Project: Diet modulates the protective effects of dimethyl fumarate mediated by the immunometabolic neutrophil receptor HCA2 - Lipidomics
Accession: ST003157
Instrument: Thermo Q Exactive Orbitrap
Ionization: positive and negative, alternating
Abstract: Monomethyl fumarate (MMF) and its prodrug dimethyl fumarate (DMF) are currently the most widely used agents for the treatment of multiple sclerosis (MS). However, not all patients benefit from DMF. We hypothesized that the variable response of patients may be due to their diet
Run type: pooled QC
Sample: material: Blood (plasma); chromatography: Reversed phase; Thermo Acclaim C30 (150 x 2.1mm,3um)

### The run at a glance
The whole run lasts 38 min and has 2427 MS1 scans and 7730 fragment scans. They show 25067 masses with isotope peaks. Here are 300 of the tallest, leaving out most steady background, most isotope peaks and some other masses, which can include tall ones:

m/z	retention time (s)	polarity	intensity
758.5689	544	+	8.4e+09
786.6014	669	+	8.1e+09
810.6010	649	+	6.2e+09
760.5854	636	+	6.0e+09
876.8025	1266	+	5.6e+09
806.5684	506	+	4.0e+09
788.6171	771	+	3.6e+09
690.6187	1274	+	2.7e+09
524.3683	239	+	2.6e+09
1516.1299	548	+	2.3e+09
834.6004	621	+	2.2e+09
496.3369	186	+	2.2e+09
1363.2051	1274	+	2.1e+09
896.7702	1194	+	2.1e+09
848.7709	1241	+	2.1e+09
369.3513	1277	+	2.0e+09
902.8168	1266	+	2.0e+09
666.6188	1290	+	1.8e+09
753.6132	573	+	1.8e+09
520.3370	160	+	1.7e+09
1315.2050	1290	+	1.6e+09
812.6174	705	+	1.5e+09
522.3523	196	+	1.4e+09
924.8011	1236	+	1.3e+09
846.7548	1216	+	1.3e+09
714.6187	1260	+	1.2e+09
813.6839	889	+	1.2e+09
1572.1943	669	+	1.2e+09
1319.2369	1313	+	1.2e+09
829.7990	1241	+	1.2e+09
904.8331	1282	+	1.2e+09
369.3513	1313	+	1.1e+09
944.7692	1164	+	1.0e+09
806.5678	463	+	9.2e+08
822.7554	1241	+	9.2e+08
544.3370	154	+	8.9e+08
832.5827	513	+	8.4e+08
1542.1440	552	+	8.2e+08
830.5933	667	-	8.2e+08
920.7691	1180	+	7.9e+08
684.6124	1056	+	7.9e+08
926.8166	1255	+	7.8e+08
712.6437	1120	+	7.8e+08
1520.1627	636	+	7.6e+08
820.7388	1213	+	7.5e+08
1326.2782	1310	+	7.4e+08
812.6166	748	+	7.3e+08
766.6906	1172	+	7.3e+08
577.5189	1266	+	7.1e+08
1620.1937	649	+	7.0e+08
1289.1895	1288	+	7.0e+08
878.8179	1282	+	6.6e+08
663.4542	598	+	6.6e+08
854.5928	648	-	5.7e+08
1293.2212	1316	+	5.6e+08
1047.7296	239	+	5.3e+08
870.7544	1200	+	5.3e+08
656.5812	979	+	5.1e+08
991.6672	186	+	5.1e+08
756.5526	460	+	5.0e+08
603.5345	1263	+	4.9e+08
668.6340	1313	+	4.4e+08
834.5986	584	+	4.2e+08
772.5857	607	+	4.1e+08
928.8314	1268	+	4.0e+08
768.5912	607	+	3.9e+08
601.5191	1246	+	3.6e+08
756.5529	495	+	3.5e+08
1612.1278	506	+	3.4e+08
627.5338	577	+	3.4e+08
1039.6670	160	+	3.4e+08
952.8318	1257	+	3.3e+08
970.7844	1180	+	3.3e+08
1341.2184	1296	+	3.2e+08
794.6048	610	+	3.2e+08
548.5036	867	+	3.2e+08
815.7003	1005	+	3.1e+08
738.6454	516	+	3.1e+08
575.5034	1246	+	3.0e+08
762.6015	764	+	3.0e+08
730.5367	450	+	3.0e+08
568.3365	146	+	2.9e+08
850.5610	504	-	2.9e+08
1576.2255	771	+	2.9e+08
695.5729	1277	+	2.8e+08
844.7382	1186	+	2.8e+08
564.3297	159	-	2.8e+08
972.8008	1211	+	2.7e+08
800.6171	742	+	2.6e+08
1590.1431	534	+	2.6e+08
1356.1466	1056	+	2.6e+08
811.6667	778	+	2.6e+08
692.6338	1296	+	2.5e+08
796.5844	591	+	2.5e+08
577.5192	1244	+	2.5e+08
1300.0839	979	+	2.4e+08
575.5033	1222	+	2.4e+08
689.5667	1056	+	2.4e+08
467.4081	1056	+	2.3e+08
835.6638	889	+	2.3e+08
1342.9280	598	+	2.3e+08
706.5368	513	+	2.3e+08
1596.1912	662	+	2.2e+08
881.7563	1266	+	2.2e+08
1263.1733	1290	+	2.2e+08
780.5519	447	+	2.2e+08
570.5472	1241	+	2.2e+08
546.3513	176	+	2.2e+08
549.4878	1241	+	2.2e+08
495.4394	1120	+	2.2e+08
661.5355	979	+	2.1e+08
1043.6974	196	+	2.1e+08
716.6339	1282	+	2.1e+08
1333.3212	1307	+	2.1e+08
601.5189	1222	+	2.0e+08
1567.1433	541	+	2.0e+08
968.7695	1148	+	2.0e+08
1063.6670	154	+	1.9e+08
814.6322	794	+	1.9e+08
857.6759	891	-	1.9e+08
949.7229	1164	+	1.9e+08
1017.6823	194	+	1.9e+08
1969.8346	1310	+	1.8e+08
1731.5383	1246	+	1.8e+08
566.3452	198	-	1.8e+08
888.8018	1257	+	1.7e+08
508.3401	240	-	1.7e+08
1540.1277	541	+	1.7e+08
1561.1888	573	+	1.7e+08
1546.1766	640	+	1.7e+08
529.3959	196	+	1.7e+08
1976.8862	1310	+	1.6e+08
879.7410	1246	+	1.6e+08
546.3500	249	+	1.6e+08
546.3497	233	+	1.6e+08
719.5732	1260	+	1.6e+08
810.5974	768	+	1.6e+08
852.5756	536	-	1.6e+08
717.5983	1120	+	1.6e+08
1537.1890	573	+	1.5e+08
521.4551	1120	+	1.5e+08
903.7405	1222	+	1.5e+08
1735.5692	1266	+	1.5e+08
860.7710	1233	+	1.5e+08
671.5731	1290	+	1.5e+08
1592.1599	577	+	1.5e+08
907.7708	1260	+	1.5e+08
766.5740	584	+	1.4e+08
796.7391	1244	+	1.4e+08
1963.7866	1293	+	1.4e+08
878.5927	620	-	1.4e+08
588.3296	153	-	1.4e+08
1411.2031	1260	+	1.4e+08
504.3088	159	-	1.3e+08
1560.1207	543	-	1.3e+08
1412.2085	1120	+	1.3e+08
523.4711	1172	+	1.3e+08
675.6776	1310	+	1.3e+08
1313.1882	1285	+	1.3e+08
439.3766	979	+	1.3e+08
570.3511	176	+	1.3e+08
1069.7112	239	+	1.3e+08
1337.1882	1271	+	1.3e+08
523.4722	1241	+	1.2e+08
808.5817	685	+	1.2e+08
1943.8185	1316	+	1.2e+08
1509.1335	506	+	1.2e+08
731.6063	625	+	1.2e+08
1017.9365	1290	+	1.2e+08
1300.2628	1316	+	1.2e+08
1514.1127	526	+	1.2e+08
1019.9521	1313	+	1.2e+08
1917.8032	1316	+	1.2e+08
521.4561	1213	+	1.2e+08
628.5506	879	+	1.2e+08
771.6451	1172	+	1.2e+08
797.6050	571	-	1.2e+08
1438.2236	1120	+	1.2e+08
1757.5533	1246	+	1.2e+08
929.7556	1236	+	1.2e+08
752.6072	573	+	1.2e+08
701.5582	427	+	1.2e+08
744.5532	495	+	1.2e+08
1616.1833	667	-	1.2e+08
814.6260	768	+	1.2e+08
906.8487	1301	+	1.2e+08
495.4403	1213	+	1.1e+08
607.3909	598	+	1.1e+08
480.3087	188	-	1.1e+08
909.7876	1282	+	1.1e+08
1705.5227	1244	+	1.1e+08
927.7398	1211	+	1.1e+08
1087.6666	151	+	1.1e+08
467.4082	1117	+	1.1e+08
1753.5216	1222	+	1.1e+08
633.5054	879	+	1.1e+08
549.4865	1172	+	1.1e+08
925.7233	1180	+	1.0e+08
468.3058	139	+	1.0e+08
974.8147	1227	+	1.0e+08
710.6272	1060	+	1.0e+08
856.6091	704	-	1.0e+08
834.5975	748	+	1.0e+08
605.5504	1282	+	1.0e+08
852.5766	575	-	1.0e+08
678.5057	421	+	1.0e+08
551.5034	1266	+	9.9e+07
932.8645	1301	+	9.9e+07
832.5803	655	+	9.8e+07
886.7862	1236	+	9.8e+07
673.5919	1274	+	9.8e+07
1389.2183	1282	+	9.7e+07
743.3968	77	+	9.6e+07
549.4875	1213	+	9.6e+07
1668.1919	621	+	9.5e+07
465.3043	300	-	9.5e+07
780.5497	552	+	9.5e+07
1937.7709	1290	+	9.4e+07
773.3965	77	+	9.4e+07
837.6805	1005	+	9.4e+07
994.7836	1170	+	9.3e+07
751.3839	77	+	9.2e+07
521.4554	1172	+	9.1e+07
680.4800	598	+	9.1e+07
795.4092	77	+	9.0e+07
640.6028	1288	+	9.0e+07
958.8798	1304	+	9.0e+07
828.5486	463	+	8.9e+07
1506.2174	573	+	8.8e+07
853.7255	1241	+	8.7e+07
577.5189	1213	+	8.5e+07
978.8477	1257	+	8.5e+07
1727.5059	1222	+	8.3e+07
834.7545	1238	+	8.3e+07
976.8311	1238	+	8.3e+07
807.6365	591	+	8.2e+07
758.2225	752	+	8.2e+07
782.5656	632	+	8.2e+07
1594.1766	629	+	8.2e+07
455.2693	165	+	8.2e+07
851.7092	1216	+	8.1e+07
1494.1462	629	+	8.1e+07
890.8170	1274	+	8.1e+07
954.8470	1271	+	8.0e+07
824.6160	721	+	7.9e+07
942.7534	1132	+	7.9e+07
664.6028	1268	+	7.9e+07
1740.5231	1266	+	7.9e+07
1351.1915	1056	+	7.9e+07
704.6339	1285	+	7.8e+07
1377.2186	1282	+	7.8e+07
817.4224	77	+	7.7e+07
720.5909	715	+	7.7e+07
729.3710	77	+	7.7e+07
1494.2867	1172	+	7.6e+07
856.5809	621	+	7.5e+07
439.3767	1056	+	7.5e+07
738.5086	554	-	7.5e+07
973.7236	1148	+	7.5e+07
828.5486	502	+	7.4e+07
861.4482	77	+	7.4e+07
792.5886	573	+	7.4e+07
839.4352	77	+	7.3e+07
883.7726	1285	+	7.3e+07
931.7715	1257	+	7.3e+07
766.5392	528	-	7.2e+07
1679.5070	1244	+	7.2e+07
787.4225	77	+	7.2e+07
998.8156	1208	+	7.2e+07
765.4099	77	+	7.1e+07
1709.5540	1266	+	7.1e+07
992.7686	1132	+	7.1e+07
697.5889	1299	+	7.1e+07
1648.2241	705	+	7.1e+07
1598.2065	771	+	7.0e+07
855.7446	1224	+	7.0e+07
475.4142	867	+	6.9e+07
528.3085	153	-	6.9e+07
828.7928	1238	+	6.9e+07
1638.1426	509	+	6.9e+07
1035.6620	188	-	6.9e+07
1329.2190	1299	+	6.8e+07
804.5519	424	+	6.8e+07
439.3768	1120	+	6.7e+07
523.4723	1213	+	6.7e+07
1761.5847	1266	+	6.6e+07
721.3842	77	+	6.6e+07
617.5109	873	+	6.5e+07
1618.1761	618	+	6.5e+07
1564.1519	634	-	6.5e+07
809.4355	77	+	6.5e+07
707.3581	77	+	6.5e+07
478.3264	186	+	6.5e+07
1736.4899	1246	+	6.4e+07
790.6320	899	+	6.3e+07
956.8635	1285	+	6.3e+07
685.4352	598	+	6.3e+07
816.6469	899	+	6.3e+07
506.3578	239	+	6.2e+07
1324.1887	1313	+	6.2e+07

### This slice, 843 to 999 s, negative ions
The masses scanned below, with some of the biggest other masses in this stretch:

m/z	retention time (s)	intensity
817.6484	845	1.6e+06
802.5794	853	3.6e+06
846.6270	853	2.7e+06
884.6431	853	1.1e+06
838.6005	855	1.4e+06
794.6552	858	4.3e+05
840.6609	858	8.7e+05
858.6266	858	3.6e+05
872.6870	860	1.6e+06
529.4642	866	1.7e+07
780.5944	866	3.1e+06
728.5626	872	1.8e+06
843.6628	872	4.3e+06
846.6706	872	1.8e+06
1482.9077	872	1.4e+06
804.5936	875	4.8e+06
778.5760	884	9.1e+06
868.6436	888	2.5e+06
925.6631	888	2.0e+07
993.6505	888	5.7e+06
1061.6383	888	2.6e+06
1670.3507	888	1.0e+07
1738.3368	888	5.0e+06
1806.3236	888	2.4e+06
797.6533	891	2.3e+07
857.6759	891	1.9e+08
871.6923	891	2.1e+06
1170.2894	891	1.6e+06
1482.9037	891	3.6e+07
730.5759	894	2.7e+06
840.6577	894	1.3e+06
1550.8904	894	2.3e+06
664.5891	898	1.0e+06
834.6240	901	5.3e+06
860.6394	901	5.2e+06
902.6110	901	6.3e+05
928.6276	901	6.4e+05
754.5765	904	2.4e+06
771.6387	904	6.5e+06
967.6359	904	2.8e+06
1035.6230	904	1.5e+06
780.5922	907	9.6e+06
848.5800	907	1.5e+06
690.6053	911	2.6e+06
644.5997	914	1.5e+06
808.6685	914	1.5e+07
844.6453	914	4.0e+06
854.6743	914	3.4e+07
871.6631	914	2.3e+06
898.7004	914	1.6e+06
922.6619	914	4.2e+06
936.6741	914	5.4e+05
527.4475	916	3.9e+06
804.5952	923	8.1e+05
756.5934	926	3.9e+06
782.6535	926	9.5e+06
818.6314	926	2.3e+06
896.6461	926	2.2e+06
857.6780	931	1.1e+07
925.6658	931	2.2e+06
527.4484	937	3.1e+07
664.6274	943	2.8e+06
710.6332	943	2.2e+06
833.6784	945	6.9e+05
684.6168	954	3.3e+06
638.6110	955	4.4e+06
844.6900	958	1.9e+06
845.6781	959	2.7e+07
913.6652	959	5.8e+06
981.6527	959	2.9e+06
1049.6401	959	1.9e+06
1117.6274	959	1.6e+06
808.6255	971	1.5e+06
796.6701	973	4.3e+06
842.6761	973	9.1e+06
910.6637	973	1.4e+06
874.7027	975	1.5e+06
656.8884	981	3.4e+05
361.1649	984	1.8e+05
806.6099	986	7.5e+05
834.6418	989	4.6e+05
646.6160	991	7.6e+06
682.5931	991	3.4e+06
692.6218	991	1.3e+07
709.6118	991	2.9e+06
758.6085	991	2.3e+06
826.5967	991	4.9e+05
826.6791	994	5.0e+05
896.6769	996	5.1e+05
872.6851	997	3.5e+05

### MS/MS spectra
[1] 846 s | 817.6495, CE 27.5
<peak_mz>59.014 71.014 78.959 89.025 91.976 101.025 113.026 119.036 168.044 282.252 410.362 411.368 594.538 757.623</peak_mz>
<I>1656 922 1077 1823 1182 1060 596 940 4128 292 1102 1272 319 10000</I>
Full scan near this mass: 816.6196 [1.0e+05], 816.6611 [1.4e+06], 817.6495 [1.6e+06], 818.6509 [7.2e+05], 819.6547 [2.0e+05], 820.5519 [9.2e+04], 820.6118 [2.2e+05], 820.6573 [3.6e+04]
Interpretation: Probably SM 39:1;O2, C44H89N2O6P, as [M+HCOO]-.
Assigned peaks: 59.014 = C2H3O2-; 71.014 = C3H3O2-; 78.959 = O3P-; 89.025 = C3H5O3-; 101.025 = C4H5O3-; 113.026 = C5H5O3-; 119.036 = C4H7O4-; 168.044 = C4H11NO4P-; 411.368 = C29H47O-; 757.623 = C43H86N2O6P- loss of C2H4O2

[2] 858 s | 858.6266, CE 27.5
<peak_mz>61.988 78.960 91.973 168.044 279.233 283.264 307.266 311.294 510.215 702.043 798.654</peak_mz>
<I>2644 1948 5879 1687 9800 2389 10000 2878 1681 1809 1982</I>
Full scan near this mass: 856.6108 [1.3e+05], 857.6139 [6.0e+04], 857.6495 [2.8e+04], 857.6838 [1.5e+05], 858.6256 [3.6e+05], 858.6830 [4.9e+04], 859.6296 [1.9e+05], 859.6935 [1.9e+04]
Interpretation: Ion formula probably C47H89NO10P-. A better scan would help confirm this.
Assigned peaks: 78.960 = O3P-; 168.044 = C4H11NO4P-; 279.233 = C18H31O2-; 283.264 = C18H35O2-; 307.266 = C20H35O2-; 311.294 = C20H39O2-

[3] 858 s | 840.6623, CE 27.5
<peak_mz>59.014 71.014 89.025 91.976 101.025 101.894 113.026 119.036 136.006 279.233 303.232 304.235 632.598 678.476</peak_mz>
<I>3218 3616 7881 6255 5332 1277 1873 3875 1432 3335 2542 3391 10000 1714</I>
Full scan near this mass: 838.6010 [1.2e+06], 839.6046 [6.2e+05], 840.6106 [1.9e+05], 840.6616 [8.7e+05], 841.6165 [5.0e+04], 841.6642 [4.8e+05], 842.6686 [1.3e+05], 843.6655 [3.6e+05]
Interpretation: Ion formula probably C48H90NO10-.
Assigned peaks: 59.014 = C2H3O2-; 71.014 = C3H3O2-; 89.025 = C3H5O3-; 101.025 = C4H5O3-; 119.036 = C4H7O4-; 279.233 = C18H31O2-; 303.232 = C20H31O2-; 632.598 = C41H78NO3-

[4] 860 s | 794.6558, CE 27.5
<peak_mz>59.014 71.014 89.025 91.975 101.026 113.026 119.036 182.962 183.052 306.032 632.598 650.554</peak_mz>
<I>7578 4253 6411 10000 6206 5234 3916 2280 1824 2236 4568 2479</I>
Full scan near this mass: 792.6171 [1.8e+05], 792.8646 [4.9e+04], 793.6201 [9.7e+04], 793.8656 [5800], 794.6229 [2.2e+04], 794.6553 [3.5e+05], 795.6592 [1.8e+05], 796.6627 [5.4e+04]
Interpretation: [M-H]- of HexCer 41:2;O2, C47H89NO8.
Assigned peaks: 59.014 = C2H3O2-; 71.014 = C3H3O2-; 89.025 = C3H5O3-; 101.026 = C4H5O3-; 113.026 = C5H5O3-; 119.036 = C4H7O4-; 183.052 = C5H11O7-; 632.598 = C41H78NO3- loss of C6H10O5

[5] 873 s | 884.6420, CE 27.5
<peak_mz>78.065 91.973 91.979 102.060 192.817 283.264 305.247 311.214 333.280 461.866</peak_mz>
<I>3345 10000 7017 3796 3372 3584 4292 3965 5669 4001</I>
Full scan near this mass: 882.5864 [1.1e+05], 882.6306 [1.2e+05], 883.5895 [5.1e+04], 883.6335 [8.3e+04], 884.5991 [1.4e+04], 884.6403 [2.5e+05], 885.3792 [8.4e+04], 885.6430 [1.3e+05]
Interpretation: Ion formula probably C49H91NO10P-. Much of the strong signal is not assigned to this ion.

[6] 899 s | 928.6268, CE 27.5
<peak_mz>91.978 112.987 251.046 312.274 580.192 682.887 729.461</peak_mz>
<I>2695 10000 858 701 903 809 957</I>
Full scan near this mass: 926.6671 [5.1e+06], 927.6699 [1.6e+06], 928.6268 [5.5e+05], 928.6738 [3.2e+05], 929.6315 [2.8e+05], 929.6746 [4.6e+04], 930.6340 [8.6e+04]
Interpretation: Ion formula probably C48H92NNaO12P-. This ion alone may not settle the call.
Assigned peaks: 251.046 = C10H13NaO4P-

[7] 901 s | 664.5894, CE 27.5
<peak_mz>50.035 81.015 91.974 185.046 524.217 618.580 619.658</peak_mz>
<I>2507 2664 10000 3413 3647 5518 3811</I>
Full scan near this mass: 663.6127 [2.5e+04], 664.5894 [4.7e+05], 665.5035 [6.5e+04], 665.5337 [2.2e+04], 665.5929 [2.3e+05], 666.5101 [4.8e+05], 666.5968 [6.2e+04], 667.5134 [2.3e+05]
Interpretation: Ion formula probably C41H78NO5-.

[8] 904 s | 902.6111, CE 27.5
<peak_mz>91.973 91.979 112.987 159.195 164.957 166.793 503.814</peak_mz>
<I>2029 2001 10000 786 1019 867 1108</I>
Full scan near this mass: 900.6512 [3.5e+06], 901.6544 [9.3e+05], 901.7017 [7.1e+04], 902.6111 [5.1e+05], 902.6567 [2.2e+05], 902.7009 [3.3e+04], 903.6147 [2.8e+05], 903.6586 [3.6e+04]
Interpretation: Ion formula probably C46H90NNaO12P-. This ion alone may not settle the call.
Assigned peaks: 112.987 = C2H2NaO4-; 164.957 = CH3NaO6P-

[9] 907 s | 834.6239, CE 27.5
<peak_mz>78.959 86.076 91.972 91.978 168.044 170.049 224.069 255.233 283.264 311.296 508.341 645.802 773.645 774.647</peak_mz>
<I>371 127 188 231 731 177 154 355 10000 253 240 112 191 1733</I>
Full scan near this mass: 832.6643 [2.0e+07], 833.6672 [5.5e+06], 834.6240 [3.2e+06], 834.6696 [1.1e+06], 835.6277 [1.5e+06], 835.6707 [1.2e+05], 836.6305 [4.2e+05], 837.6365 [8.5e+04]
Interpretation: Probably PC 36:0, C44H88NO8P, as [M+HCOO]-.
Assigned peaks: 168.044 = C4H11NO4P-; 283.264 = C18H35O2-

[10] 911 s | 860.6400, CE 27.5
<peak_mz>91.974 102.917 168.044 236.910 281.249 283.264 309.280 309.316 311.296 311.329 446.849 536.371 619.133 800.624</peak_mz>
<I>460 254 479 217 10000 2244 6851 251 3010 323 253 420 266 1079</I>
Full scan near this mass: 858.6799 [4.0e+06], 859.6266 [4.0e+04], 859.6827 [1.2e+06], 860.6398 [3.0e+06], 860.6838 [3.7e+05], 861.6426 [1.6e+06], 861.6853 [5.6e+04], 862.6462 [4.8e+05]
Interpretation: [M+HCOO]- of PC 38:1, C46H90NO8P (rule-based lipid annotation).
Assigned peaks: 168.044 = C4H11NO4P-; 281.249 = C18H33O2-; 283.264 = C18H35O2-; 309.280 = C20H37O2-; 311.296 = C20H39O2-; 536.371 = C27H55NO7P-; 800.624 = C45H87NO8P- loss of C2H4O2

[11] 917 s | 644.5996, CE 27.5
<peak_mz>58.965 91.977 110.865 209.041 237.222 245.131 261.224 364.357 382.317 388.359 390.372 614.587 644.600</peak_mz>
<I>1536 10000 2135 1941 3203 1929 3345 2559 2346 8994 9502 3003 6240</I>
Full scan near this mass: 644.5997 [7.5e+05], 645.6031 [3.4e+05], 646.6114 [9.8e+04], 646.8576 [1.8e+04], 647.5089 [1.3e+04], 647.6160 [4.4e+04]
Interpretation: Composition C42H78NO3-; not identified further. A better scan would help confirm this.

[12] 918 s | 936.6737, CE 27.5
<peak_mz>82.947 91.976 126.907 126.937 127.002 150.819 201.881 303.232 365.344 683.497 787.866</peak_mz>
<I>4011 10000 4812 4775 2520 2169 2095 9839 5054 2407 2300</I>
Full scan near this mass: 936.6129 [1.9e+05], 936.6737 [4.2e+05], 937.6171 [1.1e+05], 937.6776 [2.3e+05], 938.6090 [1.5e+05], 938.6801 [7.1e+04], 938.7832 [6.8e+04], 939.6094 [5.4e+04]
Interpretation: Ion formula probably C51H95NNaO12-. This ion alone may not settle the call.
Assigned peaks: 127.002 = C3H4NaO4-; 683.497 = C35H71O12-

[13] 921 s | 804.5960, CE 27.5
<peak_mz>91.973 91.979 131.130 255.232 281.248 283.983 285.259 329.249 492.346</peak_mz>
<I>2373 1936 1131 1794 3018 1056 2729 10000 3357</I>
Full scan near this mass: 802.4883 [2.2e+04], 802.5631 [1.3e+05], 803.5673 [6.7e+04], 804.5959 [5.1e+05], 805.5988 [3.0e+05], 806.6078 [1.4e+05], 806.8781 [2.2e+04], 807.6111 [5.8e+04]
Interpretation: Ion formula probably C45H81F3NO7-. This ion alone may not settle the call.
Assigned peaks: 255.232 = C16H31O2-

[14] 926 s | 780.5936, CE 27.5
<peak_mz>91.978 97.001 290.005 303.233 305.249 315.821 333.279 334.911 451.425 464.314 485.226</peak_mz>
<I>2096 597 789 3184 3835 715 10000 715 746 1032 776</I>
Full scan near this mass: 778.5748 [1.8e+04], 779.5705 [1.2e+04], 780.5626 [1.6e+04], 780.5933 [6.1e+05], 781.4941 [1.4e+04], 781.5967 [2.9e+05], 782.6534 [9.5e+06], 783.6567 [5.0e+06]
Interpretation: C45H83NO7P-; most likely C45H84NO7P as [M-H]-. No structure assigned.
Assigned peaks: 303.233 = C20H31O2-; 305.249 = C20H33O2-; 333.279 = C22H37O2-; 464.314 = C23H47NO6P-

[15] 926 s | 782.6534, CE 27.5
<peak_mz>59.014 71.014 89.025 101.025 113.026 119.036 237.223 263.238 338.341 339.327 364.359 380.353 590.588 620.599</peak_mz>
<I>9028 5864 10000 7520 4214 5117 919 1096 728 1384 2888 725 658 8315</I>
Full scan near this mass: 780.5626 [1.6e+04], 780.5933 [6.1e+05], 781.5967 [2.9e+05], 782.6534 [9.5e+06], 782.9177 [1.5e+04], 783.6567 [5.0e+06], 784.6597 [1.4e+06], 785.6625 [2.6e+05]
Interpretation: [M-H]- of HexCer 40:1;O2, C46H89NO8.
Assigned peaks: 59.014 = C2H3O2-; 71.014 = C3H3O2-; 89.025 = C3H5O3-; 101.025 = C4H5O3-; 113.026 = C5H5O3-; 119.036 = C4H7O4-; 237.223 = C16H29O-; 263.238 = C18H31O-; 339.327 = C22H43O2-; 364.359 = C24H46NO-; 380.353 = C24H46NO2-; 590.588 = C39H76NO2- loss of C7H12O6; 620.599 = C40H78NO3- loss of C6H10O5

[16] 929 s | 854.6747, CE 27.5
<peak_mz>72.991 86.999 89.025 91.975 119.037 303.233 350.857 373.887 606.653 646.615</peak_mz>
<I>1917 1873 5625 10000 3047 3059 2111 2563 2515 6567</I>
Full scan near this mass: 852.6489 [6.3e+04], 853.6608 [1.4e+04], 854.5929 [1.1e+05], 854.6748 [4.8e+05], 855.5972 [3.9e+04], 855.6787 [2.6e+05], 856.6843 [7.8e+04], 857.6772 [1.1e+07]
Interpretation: Ion formula probably C49H92NO10-. Class: Sphingolipids.
Assigned peaks: 89.025 = C3H5O3-; 119.037 = C4H7O4-; 303.233 = C20H31O2-; 646.615 = C42H80NO3-

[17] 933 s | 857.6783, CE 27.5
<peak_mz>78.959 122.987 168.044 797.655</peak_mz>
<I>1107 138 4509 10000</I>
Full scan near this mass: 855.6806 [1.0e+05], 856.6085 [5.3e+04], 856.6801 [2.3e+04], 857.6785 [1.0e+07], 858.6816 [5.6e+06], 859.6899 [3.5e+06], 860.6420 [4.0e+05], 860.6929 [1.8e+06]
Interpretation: [M+HCOO]- of SM 42:2;O2, C47H93N2O6P.
Assigned peaks: 78.959 = O3P-; 168.044 = C4H11NO4P-; 797.655 = C46H90N2O6P- loss of C2H4O2

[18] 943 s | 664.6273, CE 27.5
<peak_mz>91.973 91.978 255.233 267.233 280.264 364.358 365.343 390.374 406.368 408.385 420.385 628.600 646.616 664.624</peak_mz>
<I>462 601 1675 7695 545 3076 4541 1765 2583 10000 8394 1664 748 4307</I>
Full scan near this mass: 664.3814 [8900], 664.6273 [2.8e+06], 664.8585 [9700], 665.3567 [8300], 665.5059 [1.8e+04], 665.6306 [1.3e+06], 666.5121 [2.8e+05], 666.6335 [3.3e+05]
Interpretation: Composition C42H82NO4-; not identified further. Class: Sphingolipids.
Assigned peaks: 255.233 = C16H31O2-; 267.233 = C17H31O2-; 280.264 = C18H34NO-; 364.358 = C24H46NO-; 365.343 = C24H45O2-; 390.374 = C26H48NO-; 406.368 = C26H48NO2-; 408.385 = C26H50NO2-; 420.385 = C27H50NO2-; 646.616 = C42H80NO3- loss of H2O; 664.624 = precursor

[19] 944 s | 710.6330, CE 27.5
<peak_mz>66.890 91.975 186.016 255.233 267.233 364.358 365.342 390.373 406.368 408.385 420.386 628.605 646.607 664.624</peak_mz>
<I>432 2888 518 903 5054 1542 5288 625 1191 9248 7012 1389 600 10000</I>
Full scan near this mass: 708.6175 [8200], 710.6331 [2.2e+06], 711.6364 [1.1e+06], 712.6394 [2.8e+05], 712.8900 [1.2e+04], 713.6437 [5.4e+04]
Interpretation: Composition C43H84NO6-; not identified further. Class: Sphingolipids. This ion alone may not settle the call.
Assigned peaks: 255.233 = C16H31O2-; 267.233 = C17H31O2-; 364.358 = C24H46NO-; 365.342 = C24H45O2-; 390.373 = C26H48NO-; 406.368 = C26H48NO2-; 408.385 = C26H50NO2-; 420.386 = C27H50NO2-; 628.605 = C42H78NO2-; 646.607 = C38H80NO6- loss of C5H4; 664.624 = C42H82NO4- loss of CH2O2

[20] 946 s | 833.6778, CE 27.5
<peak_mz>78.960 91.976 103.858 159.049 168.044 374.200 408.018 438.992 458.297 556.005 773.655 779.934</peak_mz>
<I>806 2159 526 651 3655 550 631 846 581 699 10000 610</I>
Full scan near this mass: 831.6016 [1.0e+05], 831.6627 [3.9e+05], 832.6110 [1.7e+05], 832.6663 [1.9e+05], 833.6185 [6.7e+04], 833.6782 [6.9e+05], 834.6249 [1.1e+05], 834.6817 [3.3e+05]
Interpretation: SM 40:0;O2, C45H93N2O6P, [M+HCOO]-; sphingomyelin by its class-specific fragments.
Assigned peaks: 78.960 = O3P-; 168.044 = C4H11NO4P-; 773.655 = C44H90N2O6P- loss of C2H4O2

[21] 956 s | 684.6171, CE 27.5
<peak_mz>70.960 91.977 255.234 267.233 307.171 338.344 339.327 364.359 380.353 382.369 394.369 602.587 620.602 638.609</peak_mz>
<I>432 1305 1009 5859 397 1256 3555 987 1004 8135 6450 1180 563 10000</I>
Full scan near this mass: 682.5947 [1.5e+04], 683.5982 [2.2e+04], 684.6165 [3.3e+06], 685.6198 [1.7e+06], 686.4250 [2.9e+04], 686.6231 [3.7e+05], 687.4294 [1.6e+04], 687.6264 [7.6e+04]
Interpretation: Composition C41H82NO6-; not identified further. Class: Sphingolipids.
Assigned peaks: 255.234 = C16H31O2-; 267.233 = C17H31O2-; 338.344 = C22H44NO-; 339.327 = C22H43O2-; 364.359 = C24H46NO-; 380.353 = C24H46NO2-; 382.369 = C24H48NO2-; 394.369 = C25H48NO2-; 602.587 = C40H76NO2-; 620.602 = C40H78NO3- loss of CH2O2 + H2O; 638.609 = C40H80NO4- loss of CH2O2

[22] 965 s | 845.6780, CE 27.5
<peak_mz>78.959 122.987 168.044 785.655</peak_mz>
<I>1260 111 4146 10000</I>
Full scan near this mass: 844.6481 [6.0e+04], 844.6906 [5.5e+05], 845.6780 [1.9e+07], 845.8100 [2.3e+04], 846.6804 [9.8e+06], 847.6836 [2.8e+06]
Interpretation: C47H94N2O8P-; most likely C46H93N2O6P as [M+HCOO]-. No structure assigned.
Assigned peaks: 78.959 = O3P-; 168.044 = C4H11NO4P-; 785.655 = C45H90N2O6P- loss of C2H4O2

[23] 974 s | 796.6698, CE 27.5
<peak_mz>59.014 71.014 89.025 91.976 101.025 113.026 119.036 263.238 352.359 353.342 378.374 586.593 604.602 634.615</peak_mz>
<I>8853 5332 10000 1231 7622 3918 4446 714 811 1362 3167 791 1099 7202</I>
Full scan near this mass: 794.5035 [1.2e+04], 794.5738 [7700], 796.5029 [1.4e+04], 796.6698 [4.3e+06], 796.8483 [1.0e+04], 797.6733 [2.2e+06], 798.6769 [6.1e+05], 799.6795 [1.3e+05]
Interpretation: [M-H]- of HexCer 41:1;O2, C47H91NO8.
Assigned peaks: 59.014 = C2H3O2-; 71.014 = C3H3O2-; 89.025 = C3H5O3-; 101.025 = C4H5O3-; 113.026 = C5H5O3-; 119.036 = C4H7O4-; 263.238 = C18H31O-; 352.359 = C23H46NO-; 353.342 = C23H45O2-; 378.374 = C25H48NO-; 586.593 = C40H76NO-; 604.602 = C40H78NO2- loss of C7H12O6; 634.615 = C41H80NO3- loss of C6H10O5

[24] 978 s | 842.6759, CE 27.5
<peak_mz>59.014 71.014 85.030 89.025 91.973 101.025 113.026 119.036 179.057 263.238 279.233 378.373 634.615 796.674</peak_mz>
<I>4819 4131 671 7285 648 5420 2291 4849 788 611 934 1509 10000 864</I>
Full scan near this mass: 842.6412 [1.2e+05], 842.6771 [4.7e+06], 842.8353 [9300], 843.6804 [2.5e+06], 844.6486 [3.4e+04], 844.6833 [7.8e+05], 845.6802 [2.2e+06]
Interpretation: Comes out with scan 23, and the two masses fit one molecule, C47H91NO8, as [M-H]- there and [M+HCOO]- here. So this ion is probably C48H92NO10-.
Assigned peaks: 59.014 = C2H3O2-; 71.014 = C3H3O2-; 85.030 = C4H5O2-; 89.025 = C3H5O3-; 101.025 = C4H5O3-; 113.026 = C5H5O3-; 119.036 = C4H7O4-; 179.057 = C6H11O6-; 263.238 = C18H31O-; 279.233 = C18H31O2-; 378.373 = C25H48NO-; 634.615 = C41H80NO3-; 796.674 = C47H90NO8- loss of CH2O2

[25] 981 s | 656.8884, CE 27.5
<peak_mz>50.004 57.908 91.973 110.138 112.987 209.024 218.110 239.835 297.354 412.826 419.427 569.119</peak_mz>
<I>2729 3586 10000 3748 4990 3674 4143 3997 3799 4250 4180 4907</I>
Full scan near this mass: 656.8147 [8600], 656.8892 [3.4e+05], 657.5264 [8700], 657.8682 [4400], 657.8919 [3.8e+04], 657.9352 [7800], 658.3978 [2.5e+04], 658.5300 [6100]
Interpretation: Reads as inorganic or metal-containing ion. A better scan would help confirm this.

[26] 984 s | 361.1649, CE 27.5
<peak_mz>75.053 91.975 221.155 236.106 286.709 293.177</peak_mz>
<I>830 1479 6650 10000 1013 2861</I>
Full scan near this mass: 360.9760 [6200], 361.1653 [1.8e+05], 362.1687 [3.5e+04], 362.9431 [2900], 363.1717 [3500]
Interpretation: Formula candidates: C20H25O6-, score 0.79. The first would be C20H26O6 as [M-H]-. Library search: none.

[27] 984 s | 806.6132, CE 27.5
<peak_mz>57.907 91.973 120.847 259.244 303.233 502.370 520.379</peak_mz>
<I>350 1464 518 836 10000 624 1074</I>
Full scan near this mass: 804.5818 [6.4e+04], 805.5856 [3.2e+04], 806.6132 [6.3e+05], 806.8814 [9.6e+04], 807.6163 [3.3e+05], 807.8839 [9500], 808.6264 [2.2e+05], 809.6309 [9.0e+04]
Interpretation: C47H85NO7P-; most likely C47H86NO7P as [M-H]-. No structure assigned. Class: Glycerophospholipids.
Assigned peaks: 259.244 = C19H31-; 303.233 = C20H31O2-; 502.370 = C27H53NO5P-; 520.379 = C27H55NO6P-

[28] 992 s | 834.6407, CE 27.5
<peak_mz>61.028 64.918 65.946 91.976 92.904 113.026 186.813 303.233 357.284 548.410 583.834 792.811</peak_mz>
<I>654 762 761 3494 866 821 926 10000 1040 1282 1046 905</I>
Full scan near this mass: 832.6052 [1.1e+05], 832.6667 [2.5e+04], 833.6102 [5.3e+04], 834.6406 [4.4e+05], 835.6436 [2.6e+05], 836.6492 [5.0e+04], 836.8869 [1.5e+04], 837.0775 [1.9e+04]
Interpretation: Fragments with one fitting formula: 113.026 C5H5O3-, 61.028 C2H5O2-. No formula scored well. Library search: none.

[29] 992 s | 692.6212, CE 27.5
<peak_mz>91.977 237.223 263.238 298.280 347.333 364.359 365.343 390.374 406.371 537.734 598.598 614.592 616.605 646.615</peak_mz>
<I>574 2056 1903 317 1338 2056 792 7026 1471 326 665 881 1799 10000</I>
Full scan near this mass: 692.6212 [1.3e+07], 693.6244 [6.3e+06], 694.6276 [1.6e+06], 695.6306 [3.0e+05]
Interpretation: Composition C43H82NO5-; not identified further. Class: Sphingolipids.
Assigned peaks: 237.223 = C16H29O-; 263.238 = C18H31O-; 347.333 = C24H43O-; 364.359 = C24H46NO-; 365.343 = C24H45O2-; 390.374 = C26H48NO-; 406.371 = C26H48NO2-; 598.598 = C41H76NO- loss of C2H6O4; 614.592 = C41H76NO2- loss of C2H6O3; 616.605 = C41H78NO2- loss of C2H4O3; 646.615 = C42H80NO3- loss of CH2O2

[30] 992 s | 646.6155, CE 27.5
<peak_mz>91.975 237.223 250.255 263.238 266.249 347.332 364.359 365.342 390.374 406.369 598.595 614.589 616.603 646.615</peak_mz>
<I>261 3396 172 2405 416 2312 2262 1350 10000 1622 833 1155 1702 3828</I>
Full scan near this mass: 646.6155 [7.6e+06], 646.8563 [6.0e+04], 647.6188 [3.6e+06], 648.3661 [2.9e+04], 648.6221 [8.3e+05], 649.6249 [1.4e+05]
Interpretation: Elutes with scan 29, and together they fit one molecule, C42H81NO3, as [M+HCOO]- there and [M-H]- here. So this ion is probably C42H80NO3-.
Assigned peaks: 237.223 = C16H29O-; 263.238 = C18H31O-; 266.249 = C17H32NO-; 347.332 = C24H43O-; 364.359 = C24H46NO-; 365.342 = C24H45O2-; 390.374 = C26H48NO-; 406.369 = C26H48NO2-; 598.595 = C41H76NO- loss of CH4O2; 614.589 = C41H76NO2- loss of CH4O; 616.603 = C41H78NO2- loss of CH2O; 646.615 = precursor

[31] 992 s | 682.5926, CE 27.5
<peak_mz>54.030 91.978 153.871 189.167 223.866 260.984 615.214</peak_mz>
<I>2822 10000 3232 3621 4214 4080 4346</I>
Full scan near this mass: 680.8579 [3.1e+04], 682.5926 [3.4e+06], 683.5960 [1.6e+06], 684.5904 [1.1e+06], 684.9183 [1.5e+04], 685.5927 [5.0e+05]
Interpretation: Appears at about the same time as scan 29, and together they fit one molecule, C42H81NO3, as [M+HCOO]- there and [M+Cl]- here. Without that clue: Reads as inorganic or metal-containing ion.

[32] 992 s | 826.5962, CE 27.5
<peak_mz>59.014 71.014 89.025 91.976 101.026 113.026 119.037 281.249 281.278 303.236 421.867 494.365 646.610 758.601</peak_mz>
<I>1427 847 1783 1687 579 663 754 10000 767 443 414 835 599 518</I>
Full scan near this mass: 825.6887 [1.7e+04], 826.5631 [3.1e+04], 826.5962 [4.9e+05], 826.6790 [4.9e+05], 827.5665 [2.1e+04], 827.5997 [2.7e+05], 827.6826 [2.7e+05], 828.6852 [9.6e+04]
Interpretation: A weak lead: PE O-38:1, C43H86NO7P, [M-H+HCOONa]-. This ion alone may not settle the call. The spectrum may be mixed.
Assigned peaks: 59.014 = C2H3O2-; 71.014 = C3H3O2-; 89.025 = C3H5O3-; 101.026 = C4H5O3-; 119.037 = C4H7O4-; 303.236 = C20H31O2-; 494.365 = C25H53NO6P-

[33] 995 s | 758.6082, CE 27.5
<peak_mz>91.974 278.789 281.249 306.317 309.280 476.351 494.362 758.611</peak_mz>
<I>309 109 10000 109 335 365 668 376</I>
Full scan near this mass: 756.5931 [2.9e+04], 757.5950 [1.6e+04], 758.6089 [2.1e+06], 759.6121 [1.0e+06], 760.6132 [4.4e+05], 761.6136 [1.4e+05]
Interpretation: Appears at about the same time as scan 32, and together they fit one molecule, C43H86NO7P, as [M-H+HCOONa]- there and [M-H]- here. The ion is then C43H85NO7P-.
Assigned peaks: 281.249 = C18H33O2-; 494.362 = C25H53NO6P-; 758.611 = precursor

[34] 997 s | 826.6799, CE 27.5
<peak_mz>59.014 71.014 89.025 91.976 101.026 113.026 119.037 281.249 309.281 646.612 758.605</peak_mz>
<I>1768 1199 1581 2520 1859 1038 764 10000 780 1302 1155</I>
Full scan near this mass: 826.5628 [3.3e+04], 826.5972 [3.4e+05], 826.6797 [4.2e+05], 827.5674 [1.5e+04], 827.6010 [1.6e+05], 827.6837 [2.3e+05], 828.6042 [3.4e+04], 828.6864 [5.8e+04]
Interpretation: Ion formula probably C48H92NO9-. This ion alone may not settle the call.
Assigned peaks: 59.014 = C2H3O2-; 71.014 = C3H3O2-; 89.025 = C3H5O3-; 101.026 = C4H5O3-; 113.026 = C5H5O3-; 119.037 = C4H7O4-; 281.249 = C18H33O2-; 309.281 = C20H37O2-; 646.612 = C42H80NO3- loss of C6H12O6

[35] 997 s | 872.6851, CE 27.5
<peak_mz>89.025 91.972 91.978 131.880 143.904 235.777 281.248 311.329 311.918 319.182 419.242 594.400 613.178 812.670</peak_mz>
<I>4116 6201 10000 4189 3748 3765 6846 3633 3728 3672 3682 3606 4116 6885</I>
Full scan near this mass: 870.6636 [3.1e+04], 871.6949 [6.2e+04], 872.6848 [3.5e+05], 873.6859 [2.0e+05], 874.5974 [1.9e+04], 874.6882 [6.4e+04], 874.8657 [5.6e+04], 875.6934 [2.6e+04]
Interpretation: Ion formula probably C49H94NO11-. Much of the strong signal is not assigned to this ion.

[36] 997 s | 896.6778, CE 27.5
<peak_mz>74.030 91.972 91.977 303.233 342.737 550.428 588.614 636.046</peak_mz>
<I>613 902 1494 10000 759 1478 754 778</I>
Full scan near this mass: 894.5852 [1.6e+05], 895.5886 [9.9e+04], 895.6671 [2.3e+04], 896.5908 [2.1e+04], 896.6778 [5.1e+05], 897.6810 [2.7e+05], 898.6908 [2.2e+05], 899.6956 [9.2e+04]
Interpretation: A weak lead: PC O-42:4, C50H94NO7P, [M+HCOO]-. A better scan would help confirm this.
Assigned peaks: 303.233 = C20H31O2-; 550.428 = C29H61NO6P-; 588.614 = C40H78NO-

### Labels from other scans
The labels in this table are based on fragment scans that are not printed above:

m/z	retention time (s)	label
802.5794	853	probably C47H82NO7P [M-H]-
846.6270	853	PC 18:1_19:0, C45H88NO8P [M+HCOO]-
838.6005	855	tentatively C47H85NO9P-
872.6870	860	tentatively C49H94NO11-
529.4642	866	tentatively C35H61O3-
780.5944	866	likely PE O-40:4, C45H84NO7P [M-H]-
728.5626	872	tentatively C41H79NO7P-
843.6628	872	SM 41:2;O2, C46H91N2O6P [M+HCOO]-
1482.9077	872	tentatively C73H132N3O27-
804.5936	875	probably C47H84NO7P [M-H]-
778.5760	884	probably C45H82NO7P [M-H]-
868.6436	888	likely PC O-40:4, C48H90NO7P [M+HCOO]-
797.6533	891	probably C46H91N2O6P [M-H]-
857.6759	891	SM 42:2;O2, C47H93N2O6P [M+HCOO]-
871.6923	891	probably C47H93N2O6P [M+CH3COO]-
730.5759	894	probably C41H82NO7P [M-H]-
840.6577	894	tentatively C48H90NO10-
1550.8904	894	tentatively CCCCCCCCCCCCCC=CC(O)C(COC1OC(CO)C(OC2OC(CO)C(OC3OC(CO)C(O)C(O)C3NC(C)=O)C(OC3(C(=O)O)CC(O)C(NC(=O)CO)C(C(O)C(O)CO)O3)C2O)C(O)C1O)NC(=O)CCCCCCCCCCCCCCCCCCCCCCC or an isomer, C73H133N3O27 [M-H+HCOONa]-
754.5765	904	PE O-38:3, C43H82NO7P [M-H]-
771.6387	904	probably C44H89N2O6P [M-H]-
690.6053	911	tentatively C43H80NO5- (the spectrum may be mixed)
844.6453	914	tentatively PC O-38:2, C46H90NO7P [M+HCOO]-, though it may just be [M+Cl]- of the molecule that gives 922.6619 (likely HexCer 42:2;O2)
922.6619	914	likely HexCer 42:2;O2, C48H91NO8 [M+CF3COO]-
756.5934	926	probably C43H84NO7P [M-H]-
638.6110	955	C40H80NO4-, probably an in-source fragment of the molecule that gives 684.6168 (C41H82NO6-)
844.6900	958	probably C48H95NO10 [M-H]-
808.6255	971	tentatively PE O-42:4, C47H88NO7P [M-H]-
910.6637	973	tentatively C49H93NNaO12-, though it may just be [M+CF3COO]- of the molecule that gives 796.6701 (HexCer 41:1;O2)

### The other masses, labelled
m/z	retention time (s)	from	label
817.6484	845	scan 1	likely SM 39:1;O2, C44H89N2O6P [M+HCOO]-
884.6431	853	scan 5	tentatively C49H91NO10P- (the spectrum may be mixed)
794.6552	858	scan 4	HexCer 41:2;O2, C47H89NO8 [M-H]-
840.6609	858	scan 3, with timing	probably [M+HCOO]- of the molecule that gives 794.6552 (HexCer 41:2;O2)
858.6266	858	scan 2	tentatively C47H89NO10P-
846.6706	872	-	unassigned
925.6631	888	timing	probably [M+HCOO+HCOONa]- of the molecule that gives 857.6759 (SM 42:2;O2)
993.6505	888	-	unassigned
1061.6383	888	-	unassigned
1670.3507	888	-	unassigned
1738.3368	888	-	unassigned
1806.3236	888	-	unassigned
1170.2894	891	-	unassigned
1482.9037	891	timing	probably [M-H]- of the molecule that gives 1550.8904 (C73H133N3O27)
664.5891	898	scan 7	tentatively C41H78NO5-
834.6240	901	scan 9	likely PC 36:0, C44H88NO8P [M+HCOO]-
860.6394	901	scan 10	PC 38:1, C46H90NO8P [M+HCOO]-
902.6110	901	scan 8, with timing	probably [M+HCOO+HCOONa]- of the molecule that gives 834.6240 (likely PC 36:0)
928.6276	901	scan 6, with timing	probably [M+HCOO+HCOONa]- of the molecule that gives 860.6394 (PC 38:1)
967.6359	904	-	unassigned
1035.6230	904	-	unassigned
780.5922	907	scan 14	probably C45H84NO7P [M-H]-
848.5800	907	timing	probably [M-H+HCOONa]- of the molecule that gives 780.5922 (C45H84NO7P)
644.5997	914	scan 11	probably C42H78NO3-
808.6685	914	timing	probably [M-H]- of the molecule that gives 922.6619 (likely HexCer 42:2;O2)
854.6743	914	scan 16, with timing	probably [M+HCOO]- of the molecule that gives 922.6619 (likely HexCer 42:2;O2)
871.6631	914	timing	probably [M+NO3]- of the molecule that gives 922.6619 (likely HexCer 42:2;O2)
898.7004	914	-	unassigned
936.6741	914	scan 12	tentatively C51H95NNaO12-
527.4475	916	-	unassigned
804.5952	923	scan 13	tentatively C45H81F3NO7-
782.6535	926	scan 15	HexCer 40:1;O2, C46H89NO8 [M-H]-
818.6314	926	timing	probably [M+Cl]- of the molecule that gives 782.6535 (HexCer 40:1;O2)
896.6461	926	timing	probably [M+CF3COO]- of the molecule that gives 782.6535 (HexCer 40:1;O2)
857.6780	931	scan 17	SM 42:2;O2, C47H93N2O6P [M+HCOO]-
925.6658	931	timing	probably [M+HCOO+HCOONa]- of the molecule that gives 857.6780 (SM 42:2;O2)
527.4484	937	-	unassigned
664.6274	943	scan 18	C42H82NO4-
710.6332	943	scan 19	probably C43H84NO6-
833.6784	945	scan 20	SM 40:0;O2, C45H93N2O6P [M+HCOO]-
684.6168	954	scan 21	C41H82NO6-
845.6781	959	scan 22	probably C46H93N2O6P [M+HCOO]-
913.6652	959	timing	probably [M+HCOO+HCOONa]- of the molecule that gives 845.6781 (C46H93N2O6P)
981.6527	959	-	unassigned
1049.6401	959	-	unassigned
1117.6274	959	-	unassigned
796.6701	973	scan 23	HexCer 41:1;O2, C47H91NO8 [M-H]-
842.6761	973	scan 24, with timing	probably [M+HCOO]- of the molecule that gives 796.6701 (HexCer 41:1;O2)
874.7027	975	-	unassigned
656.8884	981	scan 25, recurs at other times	probably an inorganic or metal-containing ion (perhaps background, or a peak's tail)
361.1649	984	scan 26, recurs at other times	unassigned (perhaps background, or a peak's tail)
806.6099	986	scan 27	probably C47H86NO7P [M-H]-
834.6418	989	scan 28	unassigned
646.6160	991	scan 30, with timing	probably [M-H]- of the molecule that gives 692.6218 (C42H81NO3)
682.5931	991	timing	probably [M+Cl]- of the molecule that gives 692.6218 (C42H81NO3)
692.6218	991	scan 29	C43H82NO5-, which with 646.6160, 682.5931 and 709.6118 fits [M+HCOO]- of C42H81NO3
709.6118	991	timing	probably [M+NO3]- of the molecule that gives 692.6218 (C42H81NO3)
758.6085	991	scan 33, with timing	probably [M-H]- of the molecule that gives 826.5967 (tentatively PE O-38:1)
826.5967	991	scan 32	tentatively PE O-38:1, C43H86NO7P [M-H+HCOONa]- (the spectrum may be mixed)
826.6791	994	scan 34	tentatively C48H92NO9-
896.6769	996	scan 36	tentatively PC O-42:4, C50H94NO7P [M+HCOO]-
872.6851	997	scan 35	tentatively C49H94NO11- (the spectrum may be mixed)

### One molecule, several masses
- At 858 s, 2 masses probably come from one molecule, HexCer 41:2;O2 (C47H89NO8): 794.6552 [M-H]- and 840.6609 [M+HCOO]-.
- At 891 s, 2 masses probably come from one molecule, SM 42:2;O2 (C47H93N2O6P): 857.6759 [M+HCOO]- and 925.6631 [M+HCOO+HCOONa]-.
- At 894 s, 2 masses probably come from one molecule, tentatively CCCCCCCCCCCCCC=CC(O)C(COC1OC(CO)C(OC2OC(CO)C(OC3OC(CO)C(O)C(O)C3NC(C)=O)C(OC3(C(=O)O)CC(O)C(NC(=O)CO)C(C(O)C(O)CO)O3)C2O)C(O)C1O)NC(=O)CCCCCCCCCCCCCCCCCCCCCCC or an isomer (C73H133N3O27): 1550.8904 [M-H+HCOONa]- and 1482.9037 [M-H]-.
- At 901 s, 2 masses probably come from one molecule, likely PC 36:0 (C44H88NO8P): 834.6240 [M+HCOO]- and 902.6110 [M+HCOO+HCOONa]-.
- At 901 s, 2 masses probably come from one molecule, PC 38:1 (C46H90NO8P): 860.6394 [M+HCOO]- and 928.6276 [M+HCOO+HCOONa]-.
- At 907 s, 2 masses probably come from one molecule, C45H84NO7P: 780.5922 [M-H]- and 848.5800 [M-H+HCOONa]-.
- At 914 s, 4 masses probably come from one molecule, likely HexCer 42:2;O2 (C48H91NO8): 922.6619 [M+CF3COO]-, 808.6685 [M-H]-, 854.6743 [M+HCOO]- and 871.6631 [M+NO3]-.
- At 926 s, 3 masses probably come from one molecule, HexCer 40:1;O2 (C46H89NO8): 782.6535 [M-H]-, 818.6314 [M+Cl]- and 896.6461 [M+CF3COO]-.
- At 931 s, 2 masses probably come from one molecule, SM 42:2;O2 (C47H93N2O6P): 857.6780 [M+HCOO]- and 925.6658 [M+HCOO+HCOONa]-.
- At 959 s, 2 masses probably come from one molecule, C46H93N2O6P: 845.6781 [M+HCOO]- and 913.6652 [M+HCOO+HCOONa]-.
- At 973 s, 2 masses probably come from one molecule, HexCer 41:1;O2 (C47H91NO8): 796.6701 [M-H]- and 842.6761 [M+HCOO]-.
- At 991 s, 2 masses probably come from one molecule, tentatively PE O-38:1 (C43H86NO7P): 826.5967 [M-H+HCOONa]- and 758.6085 [M-H]-.
- At 991 s, 4 masses probably come from one molecule, C42H81NO3: 692.6218 [M+HCOO]-, 646.6160 [M-H]-, 682.5931 [M+Cl]- and 709.6118 [M+NO3]-.